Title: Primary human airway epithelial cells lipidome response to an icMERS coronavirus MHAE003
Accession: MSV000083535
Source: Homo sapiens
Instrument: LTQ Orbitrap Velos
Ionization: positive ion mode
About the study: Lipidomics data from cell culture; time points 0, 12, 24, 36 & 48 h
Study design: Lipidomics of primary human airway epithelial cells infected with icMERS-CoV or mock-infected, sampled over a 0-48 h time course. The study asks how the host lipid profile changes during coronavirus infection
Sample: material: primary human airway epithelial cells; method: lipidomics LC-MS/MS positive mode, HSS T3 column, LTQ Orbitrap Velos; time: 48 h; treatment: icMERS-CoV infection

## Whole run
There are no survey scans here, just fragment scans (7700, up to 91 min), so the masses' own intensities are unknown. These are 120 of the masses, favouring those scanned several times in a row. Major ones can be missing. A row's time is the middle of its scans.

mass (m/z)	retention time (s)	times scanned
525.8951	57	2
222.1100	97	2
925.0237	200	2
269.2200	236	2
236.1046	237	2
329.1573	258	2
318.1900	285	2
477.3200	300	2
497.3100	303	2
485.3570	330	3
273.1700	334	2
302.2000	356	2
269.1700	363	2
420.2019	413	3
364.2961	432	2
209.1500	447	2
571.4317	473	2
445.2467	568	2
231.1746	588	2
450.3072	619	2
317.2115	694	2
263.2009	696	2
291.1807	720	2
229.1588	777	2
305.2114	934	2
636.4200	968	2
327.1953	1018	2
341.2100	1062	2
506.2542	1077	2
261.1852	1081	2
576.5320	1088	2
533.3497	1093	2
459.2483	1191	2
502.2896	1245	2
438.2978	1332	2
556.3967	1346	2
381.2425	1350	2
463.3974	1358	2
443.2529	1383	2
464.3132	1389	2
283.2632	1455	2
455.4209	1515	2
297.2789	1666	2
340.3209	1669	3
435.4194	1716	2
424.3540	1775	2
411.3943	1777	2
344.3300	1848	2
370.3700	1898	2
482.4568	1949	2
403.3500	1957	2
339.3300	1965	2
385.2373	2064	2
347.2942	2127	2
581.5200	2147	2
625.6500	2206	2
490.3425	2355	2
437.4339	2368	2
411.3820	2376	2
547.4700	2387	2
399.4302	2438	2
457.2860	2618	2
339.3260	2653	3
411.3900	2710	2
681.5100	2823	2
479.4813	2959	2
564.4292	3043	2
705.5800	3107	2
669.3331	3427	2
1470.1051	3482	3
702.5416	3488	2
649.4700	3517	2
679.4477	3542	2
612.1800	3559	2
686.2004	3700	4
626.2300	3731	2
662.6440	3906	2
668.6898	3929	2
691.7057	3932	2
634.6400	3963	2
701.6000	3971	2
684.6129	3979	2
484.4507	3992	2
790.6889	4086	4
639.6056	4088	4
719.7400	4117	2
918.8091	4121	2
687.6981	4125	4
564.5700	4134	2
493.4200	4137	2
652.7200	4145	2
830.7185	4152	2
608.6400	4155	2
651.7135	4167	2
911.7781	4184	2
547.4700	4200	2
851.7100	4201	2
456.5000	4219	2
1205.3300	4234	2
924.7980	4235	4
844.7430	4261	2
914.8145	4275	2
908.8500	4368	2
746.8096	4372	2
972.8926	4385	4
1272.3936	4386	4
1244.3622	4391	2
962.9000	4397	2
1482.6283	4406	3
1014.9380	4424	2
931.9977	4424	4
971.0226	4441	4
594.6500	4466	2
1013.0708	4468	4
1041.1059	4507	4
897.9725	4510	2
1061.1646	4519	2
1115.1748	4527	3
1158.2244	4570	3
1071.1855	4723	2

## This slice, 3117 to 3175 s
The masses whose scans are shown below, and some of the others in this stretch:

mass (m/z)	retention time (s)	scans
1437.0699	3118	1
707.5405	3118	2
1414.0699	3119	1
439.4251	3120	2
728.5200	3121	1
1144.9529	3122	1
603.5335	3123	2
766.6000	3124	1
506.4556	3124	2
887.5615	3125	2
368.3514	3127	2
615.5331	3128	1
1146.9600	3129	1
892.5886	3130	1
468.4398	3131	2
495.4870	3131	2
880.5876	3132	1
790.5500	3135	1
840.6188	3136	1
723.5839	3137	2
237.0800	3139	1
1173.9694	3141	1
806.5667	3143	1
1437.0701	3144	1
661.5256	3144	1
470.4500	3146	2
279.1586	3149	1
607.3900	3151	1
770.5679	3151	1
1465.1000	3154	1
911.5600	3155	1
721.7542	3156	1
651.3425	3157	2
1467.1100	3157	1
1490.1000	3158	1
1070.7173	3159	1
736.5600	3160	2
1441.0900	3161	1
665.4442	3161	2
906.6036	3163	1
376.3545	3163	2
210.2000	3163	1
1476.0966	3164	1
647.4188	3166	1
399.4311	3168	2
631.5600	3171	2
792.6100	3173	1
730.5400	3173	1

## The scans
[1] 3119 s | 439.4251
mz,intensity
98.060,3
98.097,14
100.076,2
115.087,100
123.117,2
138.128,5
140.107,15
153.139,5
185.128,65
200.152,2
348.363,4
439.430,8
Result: Ranked ion formulas (unconfirmed): C27H55N2O2+ 0.75. If right, neutral C27H54N2O2, [M+H]+. Under C27H55N2O2+: assigned ions: 185.128 C9H17N2O2+, 153.139 C9H17N2+, 140.107 C8H14NO+, 138.128 C9H16N+, 115.087 C5H11N2O+, 98.097 C6H12N+.

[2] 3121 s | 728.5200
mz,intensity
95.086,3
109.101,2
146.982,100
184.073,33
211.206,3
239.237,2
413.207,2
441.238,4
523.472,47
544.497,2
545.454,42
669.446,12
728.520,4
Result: Likely formula C38H76NO8P ([M+Na]+, ion C38H76NNaO8P+). Likely class: Glycerophospholipids.
Fragment ions:
  146.982 C2H5NaO4P+
  441.238 C21H39NaO6P+
  669.446 C35H67NaO8P+ (loss of C3H9N)
  728.520 C38H76NNaO8P+ (precursor)

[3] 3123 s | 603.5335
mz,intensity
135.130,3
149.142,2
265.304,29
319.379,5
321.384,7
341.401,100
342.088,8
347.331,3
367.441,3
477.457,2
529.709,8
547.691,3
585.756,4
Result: The ion is C39H71O4+. This scan alone may not settle the call.

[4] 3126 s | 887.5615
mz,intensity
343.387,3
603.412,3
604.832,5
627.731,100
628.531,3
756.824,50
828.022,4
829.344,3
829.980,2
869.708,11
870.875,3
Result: Best ion formula, uncertain: C52H80NaO10+.

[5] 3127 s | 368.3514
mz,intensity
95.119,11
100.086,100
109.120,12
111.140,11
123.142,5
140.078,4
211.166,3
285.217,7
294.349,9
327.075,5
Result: The ion is C23H46NO2+. This scan alone may not settle the call. Some main peaks are unassigned, so the spectrum may be mixed.

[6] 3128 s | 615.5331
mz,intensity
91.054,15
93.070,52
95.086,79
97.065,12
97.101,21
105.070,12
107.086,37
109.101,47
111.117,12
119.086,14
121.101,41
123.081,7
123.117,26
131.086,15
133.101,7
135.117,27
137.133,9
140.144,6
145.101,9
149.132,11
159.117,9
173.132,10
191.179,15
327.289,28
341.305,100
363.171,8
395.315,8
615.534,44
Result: Best ion formula, uncertain: C40H71O4+. Likely class: Glycerolipids.
Fragment ions:
  91.054 C7H7+
  93.070 C7H9+
  95.086 C7H11+
  97.065 C6H9O+
  97.101 C7H13+
  105.070 C8H9+
  107.086 C8H11+
  109.101 C8H13+
  111.117 C8H15+
  119.086 C9H11+
  121.101 C9H13+
  123.081 C8H11O+
  123.117 C9H15+
  131.086 C10H11+
  133.101 C10H13+
  135.117 C10H15+
  137.133 C10H17+
  145.101 C11H13+
  149.132 C11H17+
  159.117 C12H15+
  173.132 C13H17+
  191.179 C14H23+
  327.289 C20H39O3+
  341.305 C21H41O3+
  395.315 C24H43O4+
  615.534 C40H71O4+ (precursor)

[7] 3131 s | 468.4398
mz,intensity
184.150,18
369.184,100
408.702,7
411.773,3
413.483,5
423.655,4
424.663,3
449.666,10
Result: The ion is C29H58NO3+. This scan alone may not settle the call.

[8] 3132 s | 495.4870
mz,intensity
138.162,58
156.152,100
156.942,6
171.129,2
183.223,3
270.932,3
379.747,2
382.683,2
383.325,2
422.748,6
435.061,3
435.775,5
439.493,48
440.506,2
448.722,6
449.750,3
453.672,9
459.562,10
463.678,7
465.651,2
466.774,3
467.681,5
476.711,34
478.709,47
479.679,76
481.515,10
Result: The ion is C31H63N2O2+. This scan alone may not settle the call.

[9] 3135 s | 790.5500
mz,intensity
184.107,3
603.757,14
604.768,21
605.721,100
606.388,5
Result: Best ion formula, uncertain: C42H79NO10P+. The selected precursor is its M+2 isotope peak.

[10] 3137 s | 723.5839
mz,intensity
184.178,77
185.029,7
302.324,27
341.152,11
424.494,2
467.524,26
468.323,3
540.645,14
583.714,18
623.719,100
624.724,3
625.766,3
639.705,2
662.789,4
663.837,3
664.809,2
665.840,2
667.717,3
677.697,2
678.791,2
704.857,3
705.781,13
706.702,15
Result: Best ion formula, uncertain: C42H79N2O7+. This scan alone may not settle the call. Some main peaks are unassigned, so the spectrum may be mixed.

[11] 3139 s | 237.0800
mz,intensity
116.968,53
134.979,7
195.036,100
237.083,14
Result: Reads as inorganic or metal-containing ion.

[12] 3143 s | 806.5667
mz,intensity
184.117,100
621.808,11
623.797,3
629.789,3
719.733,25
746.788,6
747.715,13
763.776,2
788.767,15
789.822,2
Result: The ion is C46H81NO8P+. This scan alone may not settle the call. Some main peaks are unassigned, so the spectrum may be mixed.

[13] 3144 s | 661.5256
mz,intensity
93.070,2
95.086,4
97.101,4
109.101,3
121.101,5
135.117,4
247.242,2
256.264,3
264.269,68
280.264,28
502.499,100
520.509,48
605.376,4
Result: Probably PE-Cer 34:1;O2, C36H73N2O6P, as [M+H]+.
Fragment ions:
  121.101 C9H13+
  135.117 C10H15+
  264.269 C18H34N+
  280.264 C18H34NO+
  502.499 C34H64NO+
  520.509 C34H66NO2+

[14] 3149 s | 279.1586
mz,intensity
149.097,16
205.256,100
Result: Best ion formula, uncertain: C16H23O4+. Some main peaks are unassigned, so the spectrum may be mixed.

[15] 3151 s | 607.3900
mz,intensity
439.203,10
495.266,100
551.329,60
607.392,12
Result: Likely formula C38H55O4P ([M+H]+, ion C38H56O4P+).
Structure candidates for C38H55O4P [M+H]+, most likely first:
  16% CC(C)(C)c1ccc(OP(=O)(Oc2ccc(C(C)(C)C)cc2C(C)(C)C)Oc2ccc(C(C)(C)C)cc2C(C)(C)C)cc1 (in silico)
  4% (2-tert-butylphenyl) bis(2,4-ditert-butylphenyl) phosphate, CC(C)(C)c1ccc(OP(=O)(Oc2ccccc2C(C)(C)C)Oc2ccc(C(C)(C)C)cc2C(C)(C)C)c(C(C)(C)C)c1
  80% other
Fragment ions:
  439.203 C26H32O4P+
  495.266 C30H40O4P+
  551.329 C34H48O4P+ (loss of C4H8)
  607.392 C38H56O4P+ (precursor)

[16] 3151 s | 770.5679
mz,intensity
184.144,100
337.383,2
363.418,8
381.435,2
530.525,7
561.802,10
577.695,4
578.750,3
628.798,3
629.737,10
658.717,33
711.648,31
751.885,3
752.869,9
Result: Best ion formula, uncertain: C43H81NO8P+. This scan alone may not settle the call.

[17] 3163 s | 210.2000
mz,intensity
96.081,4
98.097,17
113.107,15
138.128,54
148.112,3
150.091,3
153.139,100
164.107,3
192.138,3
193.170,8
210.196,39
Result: No confident match or formula.

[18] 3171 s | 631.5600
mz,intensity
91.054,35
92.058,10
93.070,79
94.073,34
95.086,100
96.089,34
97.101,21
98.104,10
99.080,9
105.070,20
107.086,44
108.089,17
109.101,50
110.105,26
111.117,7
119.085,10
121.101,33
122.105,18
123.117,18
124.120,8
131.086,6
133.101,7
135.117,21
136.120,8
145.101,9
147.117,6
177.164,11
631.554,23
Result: Ranked ion formulas (unconfirmed): C36H75N2O6+ 0.82. If right, neutral C36H74N2O6, [M+H]+. Under C36H75N2O6+: fragment formulas: 177.164 C13H21+, 147.117 C11H15+, 145.101 C11H13+, 135.117 C10H15+, 133.101 C10H13+, 131.086 C10H11+, 123.117 C9H15+, 121.101 C9H13+, 119.085 C9H11+, 111.117 C8H15+, 109.101 C8H13+, 107.086 C8H11+, 105.070 C8H9+, 99.080 C6H11O+, 97.101 C7H13+, 95.086 C7H11+, 93.070 C7H9+, 91.054 C7H7+.

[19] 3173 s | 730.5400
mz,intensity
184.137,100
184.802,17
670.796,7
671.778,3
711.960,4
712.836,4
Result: A weak lead: PC 32:2, C40H77NO8P, [M]+.

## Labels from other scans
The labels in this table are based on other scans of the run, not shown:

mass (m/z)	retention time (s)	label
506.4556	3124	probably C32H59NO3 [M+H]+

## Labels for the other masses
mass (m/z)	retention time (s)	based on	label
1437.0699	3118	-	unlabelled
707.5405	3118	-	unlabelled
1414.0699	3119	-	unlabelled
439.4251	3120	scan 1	unlabelled
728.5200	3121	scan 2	probably C38H76NO8P [M+Na]+
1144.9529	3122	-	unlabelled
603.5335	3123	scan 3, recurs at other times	probably C39H71O4+ (perhaps background, or a peak's tail)
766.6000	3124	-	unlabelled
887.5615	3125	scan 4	tentatively C52H80NaO10+
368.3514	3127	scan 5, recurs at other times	probably C23H46NO2+ (the spectrum may be mixed) (perhaps background, or a peak's tail)
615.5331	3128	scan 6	tentatively C40H71O4+
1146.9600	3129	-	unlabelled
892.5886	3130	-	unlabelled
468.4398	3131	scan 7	probably C29H58NO3+
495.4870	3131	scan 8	probably C31H63N2O2+
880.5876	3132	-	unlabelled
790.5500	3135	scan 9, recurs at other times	perhaps an isotope peak of C42H79NO10P+ (perhaps background, or a peak's tail)
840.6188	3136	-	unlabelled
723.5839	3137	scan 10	tentatively C42H79N2O7+ (the spectrum may be mixed)
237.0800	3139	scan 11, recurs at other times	probably an inorganic or metal-containing ion (perhaps background, or a peak's tail)
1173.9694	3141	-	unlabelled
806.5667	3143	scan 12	probably C46H81NO8P+ (the spectrum may be mixed)
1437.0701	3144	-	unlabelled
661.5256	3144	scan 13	likely PE-Cer 34:1;O2, C36H73N2O6P [M+H]+
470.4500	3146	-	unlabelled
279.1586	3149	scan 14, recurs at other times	tentatively C16H23O4+ (the spectrum may be mixed) (perhaps background, or a peak's tail)
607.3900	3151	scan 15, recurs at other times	probably C38H55O4P [M+H]+ (perhaps background, or a peak's tail)
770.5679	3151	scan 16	tentatively C43H81NO8P+
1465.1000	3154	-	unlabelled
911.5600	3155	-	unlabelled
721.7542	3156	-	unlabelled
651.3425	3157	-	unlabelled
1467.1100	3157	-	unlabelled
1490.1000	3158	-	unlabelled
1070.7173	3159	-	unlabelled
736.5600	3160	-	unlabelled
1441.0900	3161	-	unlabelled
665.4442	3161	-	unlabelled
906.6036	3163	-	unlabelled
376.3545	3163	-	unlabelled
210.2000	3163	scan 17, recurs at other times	unlabelled (perhaps background, or a peak's tail)
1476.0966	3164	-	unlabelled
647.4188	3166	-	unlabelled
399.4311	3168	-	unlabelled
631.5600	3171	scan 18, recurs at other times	unlabelled (perhaps background, or a peak's tail)
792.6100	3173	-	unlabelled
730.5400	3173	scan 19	tentatively PC 32:2, C40H77NO8P [M]+